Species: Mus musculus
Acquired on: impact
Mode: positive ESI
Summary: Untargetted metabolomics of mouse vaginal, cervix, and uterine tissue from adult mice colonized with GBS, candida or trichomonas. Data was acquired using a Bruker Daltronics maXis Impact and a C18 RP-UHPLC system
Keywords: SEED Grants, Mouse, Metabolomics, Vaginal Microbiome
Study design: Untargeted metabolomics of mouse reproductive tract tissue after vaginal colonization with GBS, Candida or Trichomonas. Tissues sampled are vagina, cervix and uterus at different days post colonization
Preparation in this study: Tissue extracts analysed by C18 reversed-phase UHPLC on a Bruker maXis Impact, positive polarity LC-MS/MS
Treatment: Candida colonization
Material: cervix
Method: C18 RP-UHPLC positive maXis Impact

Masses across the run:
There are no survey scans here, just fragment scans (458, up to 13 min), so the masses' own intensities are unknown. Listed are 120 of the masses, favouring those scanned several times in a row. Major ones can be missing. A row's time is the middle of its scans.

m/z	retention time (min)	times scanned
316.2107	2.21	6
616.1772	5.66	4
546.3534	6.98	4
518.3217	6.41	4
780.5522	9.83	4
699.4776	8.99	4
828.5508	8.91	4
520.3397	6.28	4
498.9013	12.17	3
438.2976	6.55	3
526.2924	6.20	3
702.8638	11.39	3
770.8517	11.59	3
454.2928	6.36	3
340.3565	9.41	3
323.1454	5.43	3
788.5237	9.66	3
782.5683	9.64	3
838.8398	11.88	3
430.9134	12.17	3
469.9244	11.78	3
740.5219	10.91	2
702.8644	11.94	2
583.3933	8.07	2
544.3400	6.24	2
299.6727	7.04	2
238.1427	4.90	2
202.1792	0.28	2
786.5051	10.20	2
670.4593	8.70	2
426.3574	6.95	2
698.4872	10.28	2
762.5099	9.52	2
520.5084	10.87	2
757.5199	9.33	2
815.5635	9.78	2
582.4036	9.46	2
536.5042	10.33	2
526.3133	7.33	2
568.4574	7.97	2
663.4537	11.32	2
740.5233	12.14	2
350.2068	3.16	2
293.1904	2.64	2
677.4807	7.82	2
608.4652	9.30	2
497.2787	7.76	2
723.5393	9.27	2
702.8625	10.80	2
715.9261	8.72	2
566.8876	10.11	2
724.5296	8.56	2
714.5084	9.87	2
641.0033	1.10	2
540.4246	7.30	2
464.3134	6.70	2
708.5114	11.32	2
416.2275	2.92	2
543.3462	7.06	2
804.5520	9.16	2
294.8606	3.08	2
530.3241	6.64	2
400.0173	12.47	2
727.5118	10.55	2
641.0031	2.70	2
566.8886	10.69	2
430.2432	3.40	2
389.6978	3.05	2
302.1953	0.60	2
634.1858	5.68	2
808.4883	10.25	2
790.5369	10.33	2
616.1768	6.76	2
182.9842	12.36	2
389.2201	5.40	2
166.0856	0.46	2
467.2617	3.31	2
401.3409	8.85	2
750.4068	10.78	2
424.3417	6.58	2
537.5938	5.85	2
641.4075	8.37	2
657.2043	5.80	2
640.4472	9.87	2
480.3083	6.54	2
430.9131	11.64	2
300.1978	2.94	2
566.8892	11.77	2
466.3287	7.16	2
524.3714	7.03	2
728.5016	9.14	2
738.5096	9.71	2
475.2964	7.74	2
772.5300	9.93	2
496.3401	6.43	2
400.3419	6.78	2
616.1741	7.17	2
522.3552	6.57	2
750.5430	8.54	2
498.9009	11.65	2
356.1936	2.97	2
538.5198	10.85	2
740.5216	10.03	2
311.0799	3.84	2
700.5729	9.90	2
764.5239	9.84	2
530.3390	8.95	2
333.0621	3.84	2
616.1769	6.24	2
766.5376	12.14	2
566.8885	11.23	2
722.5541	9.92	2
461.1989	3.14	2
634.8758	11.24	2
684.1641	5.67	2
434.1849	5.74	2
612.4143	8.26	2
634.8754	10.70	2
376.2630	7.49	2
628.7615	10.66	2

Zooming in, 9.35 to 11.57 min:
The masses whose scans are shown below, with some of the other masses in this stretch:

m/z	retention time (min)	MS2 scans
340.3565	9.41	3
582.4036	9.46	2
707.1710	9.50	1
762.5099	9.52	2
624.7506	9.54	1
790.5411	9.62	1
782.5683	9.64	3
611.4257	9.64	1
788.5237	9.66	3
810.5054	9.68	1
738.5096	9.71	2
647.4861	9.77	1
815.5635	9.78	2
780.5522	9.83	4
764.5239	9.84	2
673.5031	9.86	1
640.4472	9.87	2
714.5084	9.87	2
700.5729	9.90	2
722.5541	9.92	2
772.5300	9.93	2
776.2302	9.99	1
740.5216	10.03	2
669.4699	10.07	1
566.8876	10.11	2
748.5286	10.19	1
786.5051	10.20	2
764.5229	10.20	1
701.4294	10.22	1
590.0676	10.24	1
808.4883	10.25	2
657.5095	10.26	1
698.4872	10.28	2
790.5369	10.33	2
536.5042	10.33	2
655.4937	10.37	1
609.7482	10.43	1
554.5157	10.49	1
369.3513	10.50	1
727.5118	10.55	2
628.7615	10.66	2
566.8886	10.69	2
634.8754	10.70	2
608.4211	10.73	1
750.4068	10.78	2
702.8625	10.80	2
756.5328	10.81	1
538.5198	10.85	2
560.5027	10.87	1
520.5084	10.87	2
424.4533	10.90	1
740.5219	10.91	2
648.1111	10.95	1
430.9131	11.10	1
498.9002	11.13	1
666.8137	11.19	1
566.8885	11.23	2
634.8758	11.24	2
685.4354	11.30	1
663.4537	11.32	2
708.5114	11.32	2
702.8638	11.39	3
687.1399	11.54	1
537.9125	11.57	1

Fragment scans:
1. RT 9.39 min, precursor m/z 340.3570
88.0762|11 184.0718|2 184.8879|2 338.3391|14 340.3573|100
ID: Composition C22H46NO+; not identified further. A better scan would help confirm this.

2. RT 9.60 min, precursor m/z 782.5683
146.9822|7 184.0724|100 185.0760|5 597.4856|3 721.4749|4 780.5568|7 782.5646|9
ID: Tentative composition C44H81NO8P+. Estimated probability 0.70. Class: Glycerophospholipids.
Peak formulas, by exact mass: 782.5646: precursor; 184.0724: C5H15NO4P+

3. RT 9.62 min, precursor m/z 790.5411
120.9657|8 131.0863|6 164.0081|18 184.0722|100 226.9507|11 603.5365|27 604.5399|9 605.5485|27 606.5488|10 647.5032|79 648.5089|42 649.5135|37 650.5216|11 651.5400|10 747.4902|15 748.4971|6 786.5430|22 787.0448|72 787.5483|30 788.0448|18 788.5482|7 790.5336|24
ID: Tentative composition C45H77NO8P+. A better scan would help confirm this. Estimated probability 0.77.
Peak formulas, by exact mass: 790.5336: precursor; 648.5089: C39H71NO4P+; 605.5485: C39H73O4+; 603.5365: C39H71O4+; 184.0722: C5H15NO4P+; 131.0863: C10H11+

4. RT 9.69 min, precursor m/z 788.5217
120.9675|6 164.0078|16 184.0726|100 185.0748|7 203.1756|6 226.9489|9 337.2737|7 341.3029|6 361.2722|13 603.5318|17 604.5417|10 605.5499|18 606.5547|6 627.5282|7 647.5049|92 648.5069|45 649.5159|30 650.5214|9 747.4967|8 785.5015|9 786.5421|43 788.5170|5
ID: Tentative composition C45H75NO8P+. Estimated probability 0.86. Class: Glycerophospholipids.
Peak formulas, by exact mass: 788.5170: precursor; 747.4967: C43H72O8P+ (C2H3N lost); 649.5159: C43H69O4+; 647.5049: C43H67O4+; 603.5318: C39H71O4+; 361.2722: C23H37O3+; 341.3029: C21H41O3+; 337.2737: C21H37O3+; 184.0726: C5H15NO4P+; 120.9675: C2H2O4P+

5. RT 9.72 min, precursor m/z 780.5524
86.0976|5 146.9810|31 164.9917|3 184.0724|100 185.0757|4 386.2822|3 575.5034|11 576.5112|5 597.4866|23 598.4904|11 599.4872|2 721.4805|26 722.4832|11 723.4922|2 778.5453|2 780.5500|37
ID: Tentative composition C42H80NNaO8P+. Estimated probability 0.62. Class: Glycerophospholipids.
Peak formulas, by exact mass: 780.5500: precursor; 721.4805: C39H71NaO8P+ (C3H9N lost); 146.9810: C2H5NaO4P+

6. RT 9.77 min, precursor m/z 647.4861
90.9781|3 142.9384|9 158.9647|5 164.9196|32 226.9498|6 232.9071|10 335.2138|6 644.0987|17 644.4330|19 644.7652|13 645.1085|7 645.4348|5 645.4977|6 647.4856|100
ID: Tentative composition C37H68NaO7+. A better scan would help confirm this.

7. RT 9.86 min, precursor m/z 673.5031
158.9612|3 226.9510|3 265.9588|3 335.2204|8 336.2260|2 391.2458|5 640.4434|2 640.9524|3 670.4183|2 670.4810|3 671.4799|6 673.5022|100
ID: Tentative composition C39H70NaO7+. A better scan would help confirm this.

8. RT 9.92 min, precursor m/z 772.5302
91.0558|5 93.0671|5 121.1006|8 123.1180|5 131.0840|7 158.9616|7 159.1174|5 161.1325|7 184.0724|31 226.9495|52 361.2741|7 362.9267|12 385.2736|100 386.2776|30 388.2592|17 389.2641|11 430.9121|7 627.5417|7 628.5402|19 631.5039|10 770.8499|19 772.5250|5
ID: Tentative composition C45H75NO7P+. Estimated probability 0.75. Class: Glycerophospholipids.
Peak formulas, by exact mass: 772.5250: precursor; 628.5402: C41H72O4+•; 388.2592: C20H39NO4P+; 361.2741: C23H37O3+; 184.0724: C5H15NO4P+; 161.1325: C12H17+; 159.1174: C12H15+; 121.1006: C9H13+

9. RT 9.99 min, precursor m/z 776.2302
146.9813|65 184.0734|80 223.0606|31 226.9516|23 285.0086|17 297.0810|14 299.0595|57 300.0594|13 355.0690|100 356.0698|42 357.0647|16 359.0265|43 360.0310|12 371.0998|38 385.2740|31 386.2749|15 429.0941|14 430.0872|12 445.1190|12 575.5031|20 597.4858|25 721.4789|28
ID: Reads as siloxane background ion. Estimated probability 0.95.

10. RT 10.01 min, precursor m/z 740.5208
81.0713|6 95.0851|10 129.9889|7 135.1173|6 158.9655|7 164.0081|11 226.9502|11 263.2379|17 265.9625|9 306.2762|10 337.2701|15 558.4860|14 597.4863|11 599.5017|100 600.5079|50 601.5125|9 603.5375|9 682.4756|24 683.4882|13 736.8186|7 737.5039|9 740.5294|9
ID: C41H75NO8P+; most likely C41H74NO8P as [M+H]+. No structure assigned. Estimated probability 0.91. Class: Glycerophospholipids.
Peak formulas, by exact mass: 740.5294: precursor; 683.4882: C38H70NO7P+•; 682.4756: C38H69NO7P+ (C3H6O lost); 603.5375: C39H71O4+; 599.5017: C39H67O4+; 558.4860: C36H64NO3+; 263.2379: C18H31O+; 135.1173: C10H15+; 95.0851: C7H11+

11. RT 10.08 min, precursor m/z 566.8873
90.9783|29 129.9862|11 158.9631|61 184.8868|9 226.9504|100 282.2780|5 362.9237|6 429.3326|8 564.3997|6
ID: Reads as salt cluster ion. Estimated probability 0.80.

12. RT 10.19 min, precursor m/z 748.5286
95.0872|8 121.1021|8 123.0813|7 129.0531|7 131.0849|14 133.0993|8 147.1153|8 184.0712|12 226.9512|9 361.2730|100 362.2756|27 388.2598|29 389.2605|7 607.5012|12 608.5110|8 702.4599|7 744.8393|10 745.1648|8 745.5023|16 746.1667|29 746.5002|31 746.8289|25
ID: Composition C43H75NO7P+; not identified further. Estimated probability 0.96. Class: Glycerophospholipids. A better scan would help confirm this.
Peak formulas, by exact mass: 388.2598: C20H39NO4P+; 361.2730: C23H37O3+; 131.0849: C10H11+; 123.0813: C8H11O+; 121.1021: C9H13+

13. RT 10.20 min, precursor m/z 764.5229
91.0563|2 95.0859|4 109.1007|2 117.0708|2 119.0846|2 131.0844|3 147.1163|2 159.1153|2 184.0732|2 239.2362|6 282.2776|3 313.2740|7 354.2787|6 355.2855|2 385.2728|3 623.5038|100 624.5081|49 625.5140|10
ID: phosphatidylethanolamine; PE 38:6; C43H74NO8P; [M+H]+.
Peak formulas, by exact mass: 623.5038: C41H67O4+; 313.2740: C19H37O3+; 239.2362: C16H31O+

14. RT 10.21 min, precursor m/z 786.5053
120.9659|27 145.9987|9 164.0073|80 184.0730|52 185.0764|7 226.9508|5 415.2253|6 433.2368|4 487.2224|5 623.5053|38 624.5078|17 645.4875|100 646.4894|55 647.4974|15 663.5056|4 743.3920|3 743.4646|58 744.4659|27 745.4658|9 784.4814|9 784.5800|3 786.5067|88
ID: Elutes with scan 13, and the two masses fit one molecule, C43H74NO8P, as [M+H]+ there and [M+Na]+ here. That would make the ion C43H74NNaO8P+.
Peak formulas, by exact mass: 786.5067: precursor; 743.4646: C41H69NaO8P+ (C2H5N lost); 623.5053: C41H67O4+; 487.2224: C25H37NaO6P+; 164.0073: C2H8NNaO4P+

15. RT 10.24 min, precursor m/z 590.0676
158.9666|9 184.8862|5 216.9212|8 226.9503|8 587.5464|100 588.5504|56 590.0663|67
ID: Reads as inorganic or metal-containing ion. A better scan would help confirm this. Estimated probability 0.78.

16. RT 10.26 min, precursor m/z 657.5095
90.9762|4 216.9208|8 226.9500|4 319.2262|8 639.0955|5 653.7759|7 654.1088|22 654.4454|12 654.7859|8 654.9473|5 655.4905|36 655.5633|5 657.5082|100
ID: Tentative composition C39H70NaO6+. A better scan would help confirm this.

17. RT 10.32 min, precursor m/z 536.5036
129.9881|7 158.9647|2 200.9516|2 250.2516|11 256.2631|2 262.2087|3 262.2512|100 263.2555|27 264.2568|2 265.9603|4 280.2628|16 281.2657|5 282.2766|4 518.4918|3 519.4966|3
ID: Tentatively the lipid Cer 34:2;O2 (C34H65NO3, [M+H]+). Estimated probability 0.54.
Peak formulas, by exact mass: 280.2628: C18H34NO+; 262.2512: C18H32N+; 250.2516: C17H32N+

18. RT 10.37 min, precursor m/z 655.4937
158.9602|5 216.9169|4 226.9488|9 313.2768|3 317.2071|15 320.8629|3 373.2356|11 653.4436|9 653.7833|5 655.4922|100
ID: Tentative composition C39H68NaO6+.

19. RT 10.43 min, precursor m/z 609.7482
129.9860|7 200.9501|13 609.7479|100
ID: Reads as inorganic or metal-containing ion. A better scan would help confirm this. Estimated probability 0.78.

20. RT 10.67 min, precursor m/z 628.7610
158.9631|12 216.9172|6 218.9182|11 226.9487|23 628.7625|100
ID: Reads as inorganic or metal-containing ion. Estimated probability 0.80.

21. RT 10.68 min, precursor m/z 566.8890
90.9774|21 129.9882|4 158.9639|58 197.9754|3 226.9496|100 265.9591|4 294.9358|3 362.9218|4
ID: Reads as salt cluster ion. Estimated probability 0.80.

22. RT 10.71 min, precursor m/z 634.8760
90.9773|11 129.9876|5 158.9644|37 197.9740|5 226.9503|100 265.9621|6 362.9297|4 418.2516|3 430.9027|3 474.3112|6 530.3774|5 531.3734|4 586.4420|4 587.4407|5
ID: Reads as salt cluster ion. Estimated probability 0.80.

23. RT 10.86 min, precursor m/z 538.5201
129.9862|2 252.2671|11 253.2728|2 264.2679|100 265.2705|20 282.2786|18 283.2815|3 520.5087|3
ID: Level 3: Cer 18:1;O2/16:0 | C34H67NO3 | [M+H]+.
Peak formulas, by exact mass: 282.2786: C18H36NO+; 264.2679: C18H34N+; 252.2671: C17H34N+

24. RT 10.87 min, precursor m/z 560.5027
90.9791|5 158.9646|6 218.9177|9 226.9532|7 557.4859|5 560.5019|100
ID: Elutes with scan 23, and together they fit one molecule, C34H67NO3, as [M+H]+ there and [M+Na]+ here. Going by this scan only: Tentative composition C36H66NO3+. A better scan would help confirm this.

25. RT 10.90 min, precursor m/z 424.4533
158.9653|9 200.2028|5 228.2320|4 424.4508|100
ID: Tentative composition C28H58NO+. A better scan would help confirm this.

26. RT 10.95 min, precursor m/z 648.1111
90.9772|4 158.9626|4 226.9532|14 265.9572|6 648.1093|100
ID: Reads as inorganic or metal-containing ion. A better scan would help confirm this. Estimated probability 0.78.

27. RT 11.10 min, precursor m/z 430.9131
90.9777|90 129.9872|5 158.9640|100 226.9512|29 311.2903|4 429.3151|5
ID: Reads as salt cluster ion. Estimated probability 0.80.

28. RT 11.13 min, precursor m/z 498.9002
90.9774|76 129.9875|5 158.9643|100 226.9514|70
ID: Reads as salt cluster ion. Estimated probability 0.96.

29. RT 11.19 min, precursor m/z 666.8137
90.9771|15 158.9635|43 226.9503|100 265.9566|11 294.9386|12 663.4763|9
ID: Reads as inorganic or metal-containing ion. Estimated probability 0.80.

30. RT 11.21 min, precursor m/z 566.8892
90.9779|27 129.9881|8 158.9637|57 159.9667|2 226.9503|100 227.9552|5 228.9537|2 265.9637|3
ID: Reads as salt cluster ion. Estimated probability 0.80.

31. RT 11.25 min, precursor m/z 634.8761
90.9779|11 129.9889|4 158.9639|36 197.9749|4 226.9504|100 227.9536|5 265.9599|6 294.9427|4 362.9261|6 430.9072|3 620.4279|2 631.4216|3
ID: Reads as salt cluster ion. Estimated probability 0.80.

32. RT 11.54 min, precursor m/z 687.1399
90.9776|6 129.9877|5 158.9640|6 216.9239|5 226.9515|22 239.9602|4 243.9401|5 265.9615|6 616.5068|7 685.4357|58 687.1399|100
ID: Reads as inorganic or metal-containing ion. Estimated probability 0.80.

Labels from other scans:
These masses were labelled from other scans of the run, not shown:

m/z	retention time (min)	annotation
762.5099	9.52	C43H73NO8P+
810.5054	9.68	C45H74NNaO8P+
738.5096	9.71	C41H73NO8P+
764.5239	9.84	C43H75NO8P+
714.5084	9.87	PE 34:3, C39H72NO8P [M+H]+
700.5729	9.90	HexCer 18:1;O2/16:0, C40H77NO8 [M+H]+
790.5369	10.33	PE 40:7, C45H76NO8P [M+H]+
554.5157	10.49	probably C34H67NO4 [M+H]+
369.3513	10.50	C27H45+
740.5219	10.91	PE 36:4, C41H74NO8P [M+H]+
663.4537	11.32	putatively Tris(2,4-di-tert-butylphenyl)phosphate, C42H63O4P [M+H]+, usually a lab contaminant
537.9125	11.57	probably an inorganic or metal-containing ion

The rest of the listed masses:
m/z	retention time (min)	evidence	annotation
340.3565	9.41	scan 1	probably C22H46NO+
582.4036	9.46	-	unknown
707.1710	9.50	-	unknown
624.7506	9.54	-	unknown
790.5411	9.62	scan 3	tentatively C45H77NO8P+
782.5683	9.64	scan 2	tentatively C44H81NO8P+
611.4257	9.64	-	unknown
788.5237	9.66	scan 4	tentatively C45H75NO8P+
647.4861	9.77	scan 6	tentatively C37H68NaO7+
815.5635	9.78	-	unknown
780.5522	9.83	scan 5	tentatively C42H80NNaO8P+
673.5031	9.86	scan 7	tentatively C39H70NaO7+
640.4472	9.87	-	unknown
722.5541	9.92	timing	probably [M+Na]+ of the molecule that gives 700.5729 (HexCer 18:1;O2/16:0)
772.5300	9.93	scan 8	tentatively C45H75NO7P+
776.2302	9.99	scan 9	probably a siloxane background ion
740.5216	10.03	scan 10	probably C41H74NO8P [M+H]+
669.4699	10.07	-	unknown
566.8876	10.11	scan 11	probably a salt cluster ion
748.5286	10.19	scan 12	probably C43H75NO7P+
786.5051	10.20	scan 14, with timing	probably [M+Na]+ of the molecule that gives 764.5229 (PE 38:6)
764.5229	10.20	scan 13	PE 38:6, C43H74NO8P [M+H]+
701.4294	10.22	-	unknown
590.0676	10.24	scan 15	probably an inorganic or metal-containing ion
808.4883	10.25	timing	probably [M+2Na-H]+ of the molecule that gives 764.5229 (PE 38:6)
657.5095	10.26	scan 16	tentatively C39H70NaO6+
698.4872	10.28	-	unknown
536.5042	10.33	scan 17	tentatively Cer 34:2;O2, C34H65NO3 [M+H]+
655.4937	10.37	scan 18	tentatively C39H68NaO6+
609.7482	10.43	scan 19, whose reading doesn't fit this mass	unknown
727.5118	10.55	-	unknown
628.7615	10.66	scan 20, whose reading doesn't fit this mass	unknown
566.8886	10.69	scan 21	probably a salt cluster ion
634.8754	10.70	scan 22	probably a salt cluster ion
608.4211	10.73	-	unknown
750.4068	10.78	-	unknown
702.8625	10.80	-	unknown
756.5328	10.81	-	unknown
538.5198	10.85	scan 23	Cer 18:1;O2/16:0, C34H67NO3 [M+H]+
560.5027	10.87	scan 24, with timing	tentatively C36H66NO3+, though it may just be [M+Na]+ of the molecule that gives 538.5198 (Cer 18:1;O2/16:0)
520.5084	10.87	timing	probably [M+H-H2O]+ of the molecule that gives 538.5198 (Cer 18:1;O2/16:0)
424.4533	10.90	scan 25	tentatively C28H58NO+
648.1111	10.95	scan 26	probably an inorganic or metal-containing ion
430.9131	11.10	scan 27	probably a salt cluster ion
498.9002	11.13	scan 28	probably a salt cluster ion
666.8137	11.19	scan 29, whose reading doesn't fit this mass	unknown
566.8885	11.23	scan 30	probably a salt cluster ion
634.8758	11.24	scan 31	probably a salt cluster ion
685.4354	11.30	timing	probably [M+Na]+ of the molecule that gives 663.4537 (putatively Tris(2,4-di-tert-butylphenyl)phosphate), usually a lab contaminant
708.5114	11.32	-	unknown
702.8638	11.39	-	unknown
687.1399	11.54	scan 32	probably an inorganic or metal-containing ion

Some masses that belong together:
- At 9.90 min, 2 masses probably come from one molecule, HexCer 18:1;O2/16:0 (C40H77NO8): 700.5729 [M+H]+ and 722.5541 [M+Na]+.
- At 10.20 min, 3 masses probably come from one molecule, PE 38:6 (C43H74NO8P): 764.5229 [M+H]+, 786.5051 [M+Na]+ and 808.4883 [M+2Na-H]+.
- At 10.85 min, 2 masses probably come from one molecule, Cer 18:1;O2/16:0 (C34H67NO3): 538.5198 [M+H]+ and 520.5084 [M+H-H2O]+.
- At 11.32 min, 2 masses probably come from one molecule, putatively Tris(2,4-di-tert-butylphenyl)phosphate (C42H63O4P), usually a lab contaminant: 663.4537 [M+H]+ and 685.4354 [M+Na]+.